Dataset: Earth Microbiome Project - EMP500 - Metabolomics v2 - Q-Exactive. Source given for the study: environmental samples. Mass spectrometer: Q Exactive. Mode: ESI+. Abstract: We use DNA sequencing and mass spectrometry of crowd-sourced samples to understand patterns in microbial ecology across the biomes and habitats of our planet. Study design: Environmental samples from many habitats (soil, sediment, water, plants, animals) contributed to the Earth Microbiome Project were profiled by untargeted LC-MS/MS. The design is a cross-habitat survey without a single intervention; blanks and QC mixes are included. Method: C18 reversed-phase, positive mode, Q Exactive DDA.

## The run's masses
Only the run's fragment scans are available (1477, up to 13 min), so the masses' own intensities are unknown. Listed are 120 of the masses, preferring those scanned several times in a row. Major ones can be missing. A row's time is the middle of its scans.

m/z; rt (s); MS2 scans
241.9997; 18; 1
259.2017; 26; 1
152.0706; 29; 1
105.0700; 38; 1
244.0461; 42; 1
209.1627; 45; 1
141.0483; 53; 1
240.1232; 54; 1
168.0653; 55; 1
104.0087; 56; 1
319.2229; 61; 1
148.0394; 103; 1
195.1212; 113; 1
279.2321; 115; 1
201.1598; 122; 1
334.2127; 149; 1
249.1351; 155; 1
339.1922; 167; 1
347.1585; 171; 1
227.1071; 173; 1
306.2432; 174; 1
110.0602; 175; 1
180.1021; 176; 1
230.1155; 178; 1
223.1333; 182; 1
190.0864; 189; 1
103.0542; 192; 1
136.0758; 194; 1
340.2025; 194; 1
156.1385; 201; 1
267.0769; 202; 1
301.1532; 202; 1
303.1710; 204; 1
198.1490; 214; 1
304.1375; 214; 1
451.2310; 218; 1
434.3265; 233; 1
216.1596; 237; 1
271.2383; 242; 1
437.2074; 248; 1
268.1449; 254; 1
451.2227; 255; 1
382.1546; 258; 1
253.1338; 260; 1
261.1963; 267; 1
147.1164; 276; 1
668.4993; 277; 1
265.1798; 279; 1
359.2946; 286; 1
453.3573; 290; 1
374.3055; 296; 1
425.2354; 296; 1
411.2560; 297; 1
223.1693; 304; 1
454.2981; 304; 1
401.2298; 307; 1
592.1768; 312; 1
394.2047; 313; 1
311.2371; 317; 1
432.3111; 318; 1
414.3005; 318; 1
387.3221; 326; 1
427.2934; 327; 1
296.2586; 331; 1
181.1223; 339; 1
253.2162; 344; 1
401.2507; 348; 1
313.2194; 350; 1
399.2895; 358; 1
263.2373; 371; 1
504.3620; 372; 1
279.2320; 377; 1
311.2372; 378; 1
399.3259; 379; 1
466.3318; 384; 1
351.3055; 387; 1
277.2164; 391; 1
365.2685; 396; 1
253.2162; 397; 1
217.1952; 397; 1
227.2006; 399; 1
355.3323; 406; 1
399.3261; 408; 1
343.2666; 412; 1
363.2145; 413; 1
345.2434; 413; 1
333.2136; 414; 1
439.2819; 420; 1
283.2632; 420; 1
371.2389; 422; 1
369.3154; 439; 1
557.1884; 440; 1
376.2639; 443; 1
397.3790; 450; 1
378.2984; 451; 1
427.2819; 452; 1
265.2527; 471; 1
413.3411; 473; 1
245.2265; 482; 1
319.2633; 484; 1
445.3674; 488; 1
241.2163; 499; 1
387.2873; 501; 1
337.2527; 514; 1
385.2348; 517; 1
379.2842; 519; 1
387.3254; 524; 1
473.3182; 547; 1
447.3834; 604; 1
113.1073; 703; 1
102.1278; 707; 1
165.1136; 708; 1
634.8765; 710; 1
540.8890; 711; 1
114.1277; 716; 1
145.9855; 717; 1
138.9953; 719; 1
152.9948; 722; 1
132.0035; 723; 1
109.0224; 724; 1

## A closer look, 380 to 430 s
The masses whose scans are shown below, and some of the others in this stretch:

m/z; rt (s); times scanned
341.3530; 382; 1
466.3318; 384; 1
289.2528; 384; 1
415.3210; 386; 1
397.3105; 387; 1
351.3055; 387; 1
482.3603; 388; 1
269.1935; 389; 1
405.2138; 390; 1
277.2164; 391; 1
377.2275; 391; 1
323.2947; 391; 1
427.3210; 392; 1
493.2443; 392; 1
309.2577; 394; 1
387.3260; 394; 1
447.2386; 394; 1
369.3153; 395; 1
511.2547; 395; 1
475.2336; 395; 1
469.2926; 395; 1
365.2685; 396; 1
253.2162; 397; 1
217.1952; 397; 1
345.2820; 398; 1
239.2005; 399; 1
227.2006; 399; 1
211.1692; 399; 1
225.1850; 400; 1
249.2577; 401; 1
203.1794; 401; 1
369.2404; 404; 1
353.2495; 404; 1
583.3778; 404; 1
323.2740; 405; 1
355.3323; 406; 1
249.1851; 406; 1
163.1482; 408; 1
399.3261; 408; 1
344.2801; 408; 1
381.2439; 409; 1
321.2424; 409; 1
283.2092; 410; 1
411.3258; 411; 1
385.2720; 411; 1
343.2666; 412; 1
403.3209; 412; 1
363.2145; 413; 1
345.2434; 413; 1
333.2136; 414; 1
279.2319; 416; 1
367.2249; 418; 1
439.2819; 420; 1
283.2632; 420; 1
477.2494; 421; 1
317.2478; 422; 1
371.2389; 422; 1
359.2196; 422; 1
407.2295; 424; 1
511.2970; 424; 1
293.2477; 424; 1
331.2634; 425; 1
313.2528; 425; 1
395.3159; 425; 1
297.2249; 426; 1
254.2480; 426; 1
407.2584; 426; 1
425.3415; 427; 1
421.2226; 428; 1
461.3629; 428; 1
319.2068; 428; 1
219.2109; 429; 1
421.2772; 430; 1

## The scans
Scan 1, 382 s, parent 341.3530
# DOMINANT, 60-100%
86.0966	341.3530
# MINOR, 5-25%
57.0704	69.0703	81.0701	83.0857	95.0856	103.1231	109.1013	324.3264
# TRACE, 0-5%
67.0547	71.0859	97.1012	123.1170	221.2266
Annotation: Likely formula C21H44N2O ([M+H]+, ion C21H45N2O+). Confidence 0.95.
Fragment ions: 341.3530: C21H45N2O+ precursor; 324.3264: C21H42NO+ loss of NH3; 109.1013: C8H13+; 103.1231: C5H15N2+; 95.0856: C7H11+; 86.0966: C5H12N+; 83.0857: C6H11+; 81.0701: C6H9+; 71.0859: C5H11+; 69.0703: C5H9+; 67.0547: C5H7+; 57.0704: C4H9+
Structure candidates for C21H44N2O [M+H]+, most likely first: N-(5-aminopentyl)hexadecanamide, CCCCCCCCCCCCCCCC(=O)NCCCCCN (in silico), p=11%; other, p=89%

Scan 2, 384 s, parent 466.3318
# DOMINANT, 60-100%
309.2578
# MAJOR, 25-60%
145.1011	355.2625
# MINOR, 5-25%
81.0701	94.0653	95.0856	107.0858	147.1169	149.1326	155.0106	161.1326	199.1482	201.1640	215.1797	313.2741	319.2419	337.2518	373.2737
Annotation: Ion formula C30H44NO3+; adduct and structure open. Confidence 1.00.
Fragment ions: 373.2737: C24H37O3+ loss of C6H7N; 355.2625: C24H35O2+; 337.2518: C24H33O+; 319.2419: C24H31+; 313.2741: C19H37O3+; 309.2578: C23H33+; 215.1797: C16H23+; 201.1640: C15H21+; 199.1482: C15H19+; 161.1326: C12H17+; 149.1326: C11H17+; 145.1011: C11H13+; 107.0858: C8H11+; 95.0856: C7H11+; 94.0653: C6H8N+; 81.0701: C6H9+

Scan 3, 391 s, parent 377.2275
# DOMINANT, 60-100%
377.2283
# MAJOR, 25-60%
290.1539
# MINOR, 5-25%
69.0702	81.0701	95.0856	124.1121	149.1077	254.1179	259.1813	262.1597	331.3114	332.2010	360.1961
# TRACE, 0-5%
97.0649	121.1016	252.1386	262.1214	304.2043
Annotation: Low-mass fragments fit 149.1077 C9H13N2+, 124.1121 C8H14N+, 97.0649 C6H9O+, 95.0856 C7H11+, 81.0701 C6H9+, 69.0702 C5H9+.

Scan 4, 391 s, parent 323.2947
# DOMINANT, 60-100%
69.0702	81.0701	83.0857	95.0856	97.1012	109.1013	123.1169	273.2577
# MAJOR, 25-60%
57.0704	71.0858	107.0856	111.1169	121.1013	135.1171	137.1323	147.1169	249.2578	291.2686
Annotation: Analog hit: FA 18:1;O methyl ester | [M+H-H2O]+ | delta +28.0313 | +C2H4. That gives C21H39O2+. Likely change: C2H4 more (chain two carbons longer, or two methyls). The formula is firmer than the structure.
Fragment ions: 291.2686: C20H35O+ loss of CH4O; 273.2577: C20H33+; 249.2578: C18H33+ loss of C3H6O2; 137.1323: C10H17+; 123.1169: C9H15+; 111.1169: C8H15+; 109.1013: C8H13+; 107.0856: C8H11+; 97.1012: C7H13+; 95.0856: C7H11+; 83.0857: C6H11+; 81.0701: C6H9+; 71.0858: C5H11+; 69.0702: C5H9+; 57.0704: C4H9+

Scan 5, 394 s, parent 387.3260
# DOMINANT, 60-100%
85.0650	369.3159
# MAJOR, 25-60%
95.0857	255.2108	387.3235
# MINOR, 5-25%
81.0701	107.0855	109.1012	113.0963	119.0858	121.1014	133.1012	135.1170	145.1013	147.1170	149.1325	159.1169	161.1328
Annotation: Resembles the [M+H-H2O]+ spectrum of 7alpha-Hydroxycholesterol (CC(C)CCCC(C)C1CCC2C3C(O)C=C4CC(O)CCC4(C)C3CCC12C, m/z 385.3465); the precursor differs by +O -CH2. That gives C26H43O2+. Treat the relationship as a lead only.
Fragment ions: 387.3235: C26H43O2+ precursor; 369.3159: C26H41O+ loss of H2O; 255.2108: C19H27+; 161.1328: C12H17+; 159.1169: C12H15+; 149.1325: C11H17+; 145.1013: C11H13+; 119.0858: C9H11+; 113.0963: C7H13O+; 109.1012: C8H13+; 107.0855: C8H11+; 95.0857: C7H11+; 85.0650: C5H9O+; 81.0701: C6H9+

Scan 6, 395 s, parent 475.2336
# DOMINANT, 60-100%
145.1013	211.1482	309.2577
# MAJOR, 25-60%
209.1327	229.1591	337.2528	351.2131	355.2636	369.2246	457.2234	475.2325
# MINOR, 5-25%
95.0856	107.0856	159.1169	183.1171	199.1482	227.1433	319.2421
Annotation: Formula candidates: C26H35O8+ 0.89; C27H39O3S2+ 0.08. The first would be C26H34O8 as [M+H]+. Assuming C26H35O8+: fragment formulas: 457.2234 C26H33O7+, 319.2421 C24H31+, 309.2577 C23H33+, 229.1591 C16H21O+, 227.1433 C16H19O+, 211.1482 C16H19+, 209.1327 C16H17+, 199.1482 C15H19+, 183.1171 C14H15+, 159.1169 C12H15+, 145.1013 C11H13+, 107.0856 C8H11+, 95.0856 C7H11+. Neutral losses: H2O to 457.2234.

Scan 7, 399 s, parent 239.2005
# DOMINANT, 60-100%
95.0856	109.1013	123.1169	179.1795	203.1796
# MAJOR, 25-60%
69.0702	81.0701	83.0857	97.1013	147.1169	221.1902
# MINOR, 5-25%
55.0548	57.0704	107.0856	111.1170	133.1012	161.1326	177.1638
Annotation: Ion formula C15H27O2+; adduct and structure open. Confidence 1.00.
Fragment ions: 221.1902: C15H25O+ loss of H2O; 203.1796: C15H23+ loss of 2 H2O; 179.1795: C13H23+ loss of C2H4O2; 177.1638: C13H21+ loss of C2H6O2; 161.1326: C12H17+; 123.1169: C9H15+; 111.1170: C8H15+; 109.1013: C8H13+; 107.0856: C8H11+; 97.1013: C7H13+; 95.0856: C7H11+; 83.0857: C6H11+; 81.0701: C6H9+; 69.0702: C5H9+; 57.0704: C4H9+; 55.0548: C4H7+

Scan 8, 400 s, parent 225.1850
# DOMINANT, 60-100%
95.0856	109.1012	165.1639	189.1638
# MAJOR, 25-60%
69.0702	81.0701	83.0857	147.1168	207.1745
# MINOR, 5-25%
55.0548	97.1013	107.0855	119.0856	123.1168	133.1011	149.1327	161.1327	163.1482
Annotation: Level 3: related to the [M+H-H2O]+ ion of 5-hydroxyculmorin, CC1(C)C(O)CCC2(C)C3C(O)CC2(C)C(O)C31, with -C (-12.0000 Da). Ion formula C14H25O2+. The formula is firmer than the structure.
Fragment ions: 207.1745: C14H23O+ loss of H2O; 189.1638: C14H21+ loss of 2 H2O; 165.1639: C12H21+ loss of C2H4O2; 163.1482: C12H19+ loss of C2H6O2; 161.1327: C12H17+; 149.1327: C11H17+ loss of C3H8O2; 123.1168: C9H15+; 119.0856: C9H11+; 109.1012: C8H13+; 107.0855: C8H11+; 97.1013: C7H13+; 95.0856: C7H11+; 83.0857: C6H11+; 81.0701: C6H9+; 69.0702: C5H9+; 55.0548: C4H7+

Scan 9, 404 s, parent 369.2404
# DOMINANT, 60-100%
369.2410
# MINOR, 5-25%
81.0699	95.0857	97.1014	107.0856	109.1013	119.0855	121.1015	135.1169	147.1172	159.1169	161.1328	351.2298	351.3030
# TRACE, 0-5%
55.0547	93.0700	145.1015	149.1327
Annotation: Likely formula C22H34O3 ([M+Na]+, ion C22H34NaO3+). Confidence 0.88.
Fragment ions: 369.2410: C22H34NaO3+ precursor; 351.2298: C22H32NaO2+ loss of H2O; 161.1328: C12H17+; 159.1169: C12H15+; 149.1327: C11H17+; 145.1015: C11H13+; 119.0855: C9H11+; 109.1013: C8H13+; 107.0856: C8H11+; 97.1014: C7H13+; 95.0857: C7H11+; 93.0700: C7H9+; 81.0699: C6H9+; 55.0547: C4H7+

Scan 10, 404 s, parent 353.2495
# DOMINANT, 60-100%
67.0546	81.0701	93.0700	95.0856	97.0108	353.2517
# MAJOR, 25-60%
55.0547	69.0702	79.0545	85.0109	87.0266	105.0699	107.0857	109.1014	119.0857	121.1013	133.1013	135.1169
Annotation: Low-mass fragments fit 119.0857 C9H11+, 109.1014 C8H13+, 107.0857 C8H11+, 105.0699 C8H9+, 95.0856 C7H11+, 93.0700 C7H9+, 81.0701 C6H9+, 79.0545 C6H7+, 69.0702 C5H9+, 67.0546 C5H7+, 55.0547 C4H7+.

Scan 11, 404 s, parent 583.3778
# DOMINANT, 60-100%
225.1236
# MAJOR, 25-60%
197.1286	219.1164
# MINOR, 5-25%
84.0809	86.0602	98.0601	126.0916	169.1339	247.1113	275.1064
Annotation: Formula candidates: C31H55N2O6S+ 0.17. Low-mass fragments fit 169.1339 C9H17N2O+, 126.0916 C7H12NO+, 98.0601 C5H8NO+, 86.0602 C4H8NO+, 84.0809 C5H10N+.

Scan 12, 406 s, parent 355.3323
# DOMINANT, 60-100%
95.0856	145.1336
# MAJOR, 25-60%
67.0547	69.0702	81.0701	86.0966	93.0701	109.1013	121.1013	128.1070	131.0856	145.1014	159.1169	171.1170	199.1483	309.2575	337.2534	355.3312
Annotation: Tentative composition C21H43N2O2+. Another ion of the same compound would help confirm this. Confidence 0.65.
Fragment ions: 355.3312: C21H43N2O2+ precursor; 171.1170: C13H15+; 159.1169: C12H15+; 145.1336: C7H17N2O+; 145.1014: C11H13+; 131.0856: C10H11+; 128.1070: C7H14NO+; 109.1013: C8H13+; 95.0856: C7H11+; 93.0701: C7H9+; 86.0966: C5H12N+; 81.0701: C6H9+; 69.0702: C5H9+; 67.0547: C5H7+

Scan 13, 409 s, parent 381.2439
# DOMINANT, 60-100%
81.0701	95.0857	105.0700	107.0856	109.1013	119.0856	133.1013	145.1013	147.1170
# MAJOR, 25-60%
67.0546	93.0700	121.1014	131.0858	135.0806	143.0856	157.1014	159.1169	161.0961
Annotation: Ion formula C25H33O3+; adduct and structure open. Confidence 0.99.
Fragment ions: 161.0961: C11H13O+; 159.1169: C12H15+; 157.1014: C12H13+; 145.1013: C11H13+; 143.0856: C11H11+; 135.0806: C9H11O+; 131.0858: C10H11+; 119.0856: C9H11+; 109.1013: C8H13+; 107.0856: C8H11+; 105.0700: C8H9+; 95.0857: C7H11+; 93.0700: C7H9+; 81.0701: C6H9+; 67.0546: C5H7+

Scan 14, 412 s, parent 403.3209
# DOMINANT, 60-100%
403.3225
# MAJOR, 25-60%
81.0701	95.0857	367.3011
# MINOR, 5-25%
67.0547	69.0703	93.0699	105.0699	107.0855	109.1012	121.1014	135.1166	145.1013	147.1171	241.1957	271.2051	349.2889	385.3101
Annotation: Ion formula C26H43O3+; adduct and structure open. Confidence 1.00.
Fragment ions: 403.3225: C26H43O3+ precursor; 385.3101: C26H41O2+ loss of H2O; 349.2889: C26H37+ loss of 3 H2O; 271.2051: C19H27O+; 241.1957: C18H25+; 145.1013: C11H13+; 109.1012: C8H13+; 107.0855: C8H11+; 105.0699: C8H9+; 95.0857: C7H11+; 93.0699: C7H9+; 81.0701: C6H9+; 69.0703: C5H9+; 67.0547: C5H7+

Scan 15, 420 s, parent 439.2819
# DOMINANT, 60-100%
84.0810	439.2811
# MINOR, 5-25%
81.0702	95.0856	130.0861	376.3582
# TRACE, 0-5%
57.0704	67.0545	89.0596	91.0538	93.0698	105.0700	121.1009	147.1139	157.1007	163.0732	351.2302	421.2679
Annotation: Formula candidates: C23H39N2O6+ 0.12. Low-mass fragments fit 130.0861 C6H12NO2+, 105.0700 C8H9+, 95.0856 C7H11+, 84.0810 C5H10N+, 81.0702 C6H9+, 67.0545 C5H7+, 57.0704 C4H9+.

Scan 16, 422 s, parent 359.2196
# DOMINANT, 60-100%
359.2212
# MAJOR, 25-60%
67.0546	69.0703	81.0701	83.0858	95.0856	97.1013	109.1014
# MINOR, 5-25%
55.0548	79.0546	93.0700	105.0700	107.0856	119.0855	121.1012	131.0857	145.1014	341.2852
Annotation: Tentative composition C20H32NaO4+. Confidence 0.80.
Fragment ions: 359.2212: C20H32NaO4+ precursor; 145.1014: C11H13+; 131.0857: C10H11+; 119.0855: C9H11+; 109.1014: C8H13+; 107.0856: C8H11+; 105.0700: C8H9+; 97.1013: C7H13+; 95.0856: C7H11+; 93.0700: C7H9+; 83.0858: C6H11+; 81.0701: C6H9+; 79.0546: C6H7+; 69.0703: C5H9+; 67.0546: C5H7+; 55.0548: C4H7+

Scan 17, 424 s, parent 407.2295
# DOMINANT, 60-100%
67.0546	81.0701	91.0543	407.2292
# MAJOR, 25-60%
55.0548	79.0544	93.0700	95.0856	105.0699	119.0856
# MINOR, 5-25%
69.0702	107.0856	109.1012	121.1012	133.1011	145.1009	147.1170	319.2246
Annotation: Formula candidates: C20H31N4O5+ 0.18. Low-mass fragments fit 145.1009 C11H13+, 119.0856 C9H11+, 109.1012 C8H13+, 107.0856 C8H11+, 105.0699 C8H9+, 95.0856 C7H11+, 93.0700 C7H9+, 91.0543 C7H7+, 81.0701 C6H9+, 79.0544 C6H7+, 69.0702 C5H9+, 67.0546 C5H7+.

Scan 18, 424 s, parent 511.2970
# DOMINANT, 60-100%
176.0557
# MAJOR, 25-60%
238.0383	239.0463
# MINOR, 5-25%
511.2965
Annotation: Formula candidates: C28H44N2NaO3S+ 0.09.

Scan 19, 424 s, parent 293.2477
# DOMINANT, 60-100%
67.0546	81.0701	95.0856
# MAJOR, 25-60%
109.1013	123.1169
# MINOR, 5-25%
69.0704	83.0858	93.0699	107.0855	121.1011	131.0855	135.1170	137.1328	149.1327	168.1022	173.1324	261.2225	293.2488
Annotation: A weak lead: FA 18:3 methyl ester, C19H32O2, [M+H]+. Confidence 0.59.
Fragment ions: 293.2488: C19H33O2+ precursor; 149.1327: C11H17+; 137.1328: C10H17+; 131.0855: C10H11+; 123.1169: C9H15+; 109.1013: C8H13+; 107.0855: C8H11+; 95.0856: C7H11+; 93.0699: C7H9+; 83.0858: C6H11+; 81.0701: C6H9+; 69.0704: C5H9+; 67.0546: C5H7+

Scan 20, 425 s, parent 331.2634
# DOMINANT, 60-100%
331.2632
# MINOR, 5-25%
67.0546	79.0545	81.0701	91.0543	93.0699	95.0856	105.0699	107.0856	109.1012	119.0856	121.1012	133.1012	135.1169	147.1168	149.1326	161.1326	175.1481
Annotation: A weak lead: FA 22:4;O, C22H36O3, [M+H-H2O]+. Confidence 0.84.
Fragment ions: 331.2632: C22H35O2+ precursor; 175.1481: C13H19+; 161.1326: C12H17+; 149.1326: C11H17+; 119.0856: C9H11+; 109.1012: C8H13+; 107.0856: C8H11+; 105.0699: C8H9+; 95.0856: C7H11+; 93.0699: C7H9+; 91.0543: C7H7+; 81.0701: C6H9+; 79.0545: C6H7+; 67.0546: C5H7+

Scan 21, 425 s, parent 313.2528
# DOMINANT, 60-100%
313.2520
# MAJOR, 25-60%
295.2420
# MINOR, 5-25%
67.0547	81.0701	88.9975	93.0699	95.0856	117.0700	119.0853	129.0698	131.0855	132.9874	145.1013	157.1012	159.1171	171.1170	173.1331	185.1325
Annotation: Elutes with scan 20, and together they fit one molecule, C22H36O3, as [M+H-H2O]+ there and [M+H-2H2O]+ here. Going by this scan only: Likely the lipid FA 22:5 (C22H34O2, [M+H-H2O]+). Confidence 0.77.
Fragment ions: 313.2520: C22H33O+ precursor; 295.2420: C22H31+ loss of H2O; 185.1325: C14H17+; 173.1331: C13H17+; 171.1170: C13H15+; 159.1171: C12H15+; 157.1012: C12H13+; 145.1013: C11H13+; 131.0855: C10H11+; 129.0698: C10H9+; 119.0853: C9H11+; 117.0700: C9H9+; 95.0856: C7H11+; 93.0699: C7H9+; 81.0701: C6H9+; 67.0547: C5H7+

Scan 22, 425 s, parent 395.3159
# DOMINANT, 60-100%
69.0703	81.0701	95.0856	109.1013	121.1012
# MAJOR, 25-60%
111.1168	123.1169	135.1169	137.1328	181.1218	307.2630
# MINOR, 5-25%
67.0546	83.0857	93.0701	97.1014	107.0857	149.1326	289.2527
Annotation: Ion formula C24H43O4+; adduct and structure open. Confidence 1.00.
Fragment ions: 307.2630: C20H35O2+ loss of C4H8O2; 289.2527: C20H33O+; 181.1218: C11H17O2+; 149.1326: C11H17+; 137.1328: C10H17+; 123.1169: C9H15+; 111.1168: C8H15+; 109.1013: C8H13+; 107.0857: C8H11+; 97.1014: C7H13+; 95.0856: C7H11+; 93.0701: C7H9+; 83.0857: C6H11+; 81.0701: C6H9+; 69.0703: C5H9+; 67.0546: C5H7+

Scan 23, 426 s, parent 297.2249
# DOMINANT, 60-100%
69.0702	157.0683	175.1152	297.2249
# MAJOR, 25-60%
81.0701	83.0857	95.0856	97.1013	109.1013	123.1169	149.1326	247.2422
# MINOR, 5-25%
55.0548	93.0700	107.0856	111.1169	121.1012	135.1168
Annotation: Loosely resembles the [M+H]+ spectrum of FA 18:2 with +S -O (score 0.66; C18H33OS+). Formula candidates: C18H33OS+ 0.40. Low-mass fragments fit 149.1326 C11H17+, 123.1169 C9H15+, 111.1169 C8H15+, 109.1013 C8H13+, 107.0856 C8H11+, 97.1013 C7H13+, 95.0856 C7H11+, 93.0700 C7H9+, 83.0857 C6H11+, 81.0701 C6H9+, 69.0702 C5H9+, 55.0548 C4H7+.

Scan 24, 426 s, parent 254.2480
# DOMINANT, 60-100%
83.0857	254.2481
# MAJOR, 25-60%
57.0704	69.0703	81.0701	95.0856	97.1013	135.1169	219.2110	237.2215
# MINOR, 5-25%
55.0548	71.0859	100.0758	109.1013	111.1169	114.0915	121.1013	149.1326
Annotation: Likely formula C16H31NO ([M+H]+, ion C16H32NO+). Confidence 0.75.
Fragment ions: 254.2481: C16H32NO+ precursor; 237.2215: C16H29O+ loss of NH3; 219.2110: C16H27+ loss of H2O + NH3; 114.0915: C6H12NO+; 111.1169: C8H15+; 109.1013: C8H13+; 100.0758: C5H10NO+; 97.1013: C7H13+; 95.0856: C7H11+; 83.0857: C6H11+; 81.0701: C6H9+; 71.0859: C5H11+; 69.0703: C5H9+; 57.0704: C4H9+; 55.0548: C4H7+

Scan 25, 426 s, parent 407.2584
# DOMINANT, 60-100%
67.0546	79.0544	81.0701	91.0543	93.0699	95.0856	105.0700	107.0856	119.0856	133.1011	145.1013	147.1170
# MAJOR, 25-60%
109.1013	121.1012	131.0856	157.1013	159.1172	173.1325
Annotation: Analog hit: FA 20:4;O | [M+H-H2O]+ | delta +104.0262 | +C7H4O. That gives C27H35O3+. Treat the relationship as a lead only.
Fragment ions: 173.1325: C13H17+; 159.1172: C12H15+; 157.1013: C12H13+; 145.1013: C11H13+; 131.0856: C10H11+; 119.0856: C9H11+; 109.1013: C8H13+; 107.0856: C8H11+; 105.0700: C8H9+; 95.0856: C7H11+; 93.0699: C7H9+; 91.0543: C7H7+; 81.0701: C6H9+; 79.0544: C6H7+; 67.0546: C5H7+

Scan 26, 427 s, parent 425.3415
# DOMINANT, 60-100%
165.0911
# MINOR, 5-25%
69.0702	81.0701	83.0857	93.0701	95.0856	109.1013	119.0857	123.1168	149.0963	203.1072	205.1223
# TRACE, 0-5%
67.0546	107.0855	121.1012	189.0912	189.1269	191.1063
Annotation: Tentatively alpha-Tocotrienol, CC(C)=CCCC(C)=CCCC(C)=CCCC1(C)CCc2c(C)c(O)c(C)c(C)c2O1 or a related isomer (C29H44O2, [M+H]+). Confidence 0.52. Class: Prenol lipids.
Fragment ions: 205.1223: C13H17O2+; 203.1072: C13H15O2+; 191.1063: C12H15O2+; 189.1269: C13H17O+; 189.0912: C12H13O2+; 165.0911: C10H13O2+; 149.0963: C10H13O+; 123.1168: C9H15+; 119.0857: C9H11+; 109.1013: C8H13+; 107.0855: C8H11+; 95.0856: C7H11+; 93.0701: C7H9+; 83.0857: C6H11+; 81.0701: C6H9+; 69.0702: C5H9+; 67.0546: C5H7+
Structure candidates for C29H44O2 [M+H]+, most likely first: alpha-Tocotrienol, CC(C)=CCCC(C)=CCCC(C)=CCCC1(C)CCc2c(C)c(O)c(C)c(C)c2O1, p=39%; C=CC(=C(C)CCC=C(C)CCCC(C)C)C1(C)CCc2c(C)c(O)c(C)c(C)c2O1, p=3%; other, p=58%

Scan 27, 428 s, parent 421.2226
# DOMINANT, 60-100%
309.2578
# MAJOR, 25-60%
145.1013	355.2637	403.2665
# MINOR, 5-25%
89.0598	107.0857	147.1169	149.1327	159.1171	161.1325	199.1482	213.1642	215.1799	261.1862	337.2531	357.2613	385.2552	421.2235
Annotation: Low-mass fragments fit 161.1325 C12H17+, 159.1171 C12H15+, 149.1327 C11H17+, 145.1013 C11H13+, 107.0857 C8H11+, 89.0598 C4H9O2+.

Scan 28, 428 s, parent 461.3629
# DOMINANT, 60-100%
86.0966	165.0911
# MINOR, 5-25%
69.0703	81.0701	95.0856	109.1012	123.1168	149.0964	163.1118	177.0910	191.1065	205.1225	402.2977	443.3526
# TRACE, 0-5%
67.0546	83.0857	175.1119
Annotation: Low-mass fragments fit 165.0911 C10H13O2+, 163.1118 C11H15O+, 149.0964 C10H13O+, 123.1168 C9H15+, 109.1012 C8H13+, 95.0856 C7H11+, 86.0966 C5H12N+, 81.0701 C6H9+, 69.0703 C5H9+.

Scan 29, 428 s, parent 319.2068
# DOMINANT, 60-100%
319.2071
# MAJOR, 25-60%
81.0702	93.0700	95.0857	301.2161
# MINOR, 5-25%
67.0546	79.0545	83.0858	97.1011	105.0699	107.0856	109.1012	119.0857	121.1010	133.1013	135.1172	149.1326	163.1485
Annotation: Low-mass fragments fit 149.1326 C11H17+, 119.0857 C9H11+, 109.1012 C8H13+, 107.0856 C8H11+, 105.0699 C8H9+, 97.1011 C7H13+, 95.0857 C7H11+, 93.0700 C7H9+, 83.0858 C6H11+, 81.0702 C6H9+, 79.0545 C6H7+, 67.0546 C5H7+.

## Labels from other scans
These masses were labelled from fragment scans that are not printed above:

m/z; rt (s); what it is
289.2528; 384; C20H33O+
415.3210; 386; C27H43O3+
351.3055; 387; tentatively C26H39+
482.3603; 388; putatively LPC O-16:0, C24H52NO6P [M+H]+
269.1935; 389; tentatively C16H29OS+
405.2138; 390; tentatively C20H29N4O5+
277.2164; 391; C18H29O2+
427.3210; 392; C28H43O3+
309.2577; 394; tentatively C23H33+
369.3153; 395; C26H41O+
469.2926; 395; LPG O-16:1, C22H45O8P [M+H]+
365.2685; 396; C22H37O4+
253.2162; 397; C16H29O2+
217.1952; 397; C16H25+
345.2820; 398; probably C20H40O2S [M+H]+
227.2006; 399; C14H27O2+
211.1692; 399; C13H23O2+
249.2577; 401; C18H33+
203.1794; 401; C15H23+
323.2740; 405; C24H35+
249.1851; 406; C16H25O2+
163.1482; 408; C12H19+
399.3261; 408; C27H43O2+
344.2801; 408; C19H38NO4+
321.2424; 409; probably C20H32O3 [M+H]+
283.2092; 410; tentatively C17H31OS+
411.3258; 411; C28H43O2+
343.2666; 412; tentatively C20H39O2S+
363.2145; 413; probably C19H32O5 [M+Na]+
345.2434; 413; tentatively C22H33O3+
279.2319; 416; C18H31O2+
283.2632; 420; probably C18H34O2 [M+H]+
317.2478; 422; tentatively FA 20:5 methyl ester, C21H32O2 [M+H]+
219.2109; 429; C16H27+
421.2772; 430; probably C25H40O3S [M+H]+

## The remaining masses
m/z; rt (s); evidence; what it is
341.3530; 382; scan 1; probably C21H44N2O [M+H]+
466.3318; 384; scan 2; C30H44NO3+
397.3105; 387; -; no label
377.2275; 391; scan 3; no label
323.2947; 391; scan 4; C21H39O2+
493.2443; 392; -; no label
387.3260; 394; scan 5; C26H43O2+
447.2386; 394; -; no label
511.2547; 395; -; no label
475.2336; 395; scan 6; no label
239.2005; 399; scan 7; C15H27O2+
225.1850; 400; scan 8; C14H25O2+
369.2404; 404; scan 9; probably C22H34O3 [M+Na]+
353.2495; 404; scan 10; no label
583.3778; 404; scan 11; no label
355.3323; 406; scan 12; tentatively C21H43N2O2+
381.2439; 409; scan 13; C25H33O3+
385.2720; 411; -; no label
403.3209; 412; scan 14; C26H43O3+
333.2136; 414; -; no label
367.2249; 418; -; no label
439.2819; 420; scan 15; no label
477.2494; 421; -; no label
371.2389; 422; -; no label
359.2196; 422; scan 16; tentatively C20H32NaO4+
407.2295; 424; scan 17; no label
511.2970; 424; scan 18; no label
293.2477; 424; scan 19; tentatively FA 18:3 methyl ester, C19H32O2 [M+H]+
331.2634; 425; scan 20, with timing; tentatively FA 22:4;O, C22H36O3 [M+H-H2O]+, though it may just be [M+H]+ of the molecule that gives 313.2528 (likely FA 22:5)
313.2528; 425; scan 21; likely FA 22:5, C22H34O2 [M+H-H2O]+
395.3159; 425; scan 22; C24H43O4+
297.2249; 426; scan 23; no label
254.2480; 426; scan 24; probably C16H31NO [M+H]+
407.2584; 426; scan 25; C27H35O3+
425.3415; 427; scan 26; tentatively alpha-Tocotrienol or an isomer, C29H44O2 [M+H]+
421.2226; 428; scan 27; no label
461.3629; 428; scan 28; no label
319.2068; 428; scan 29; no label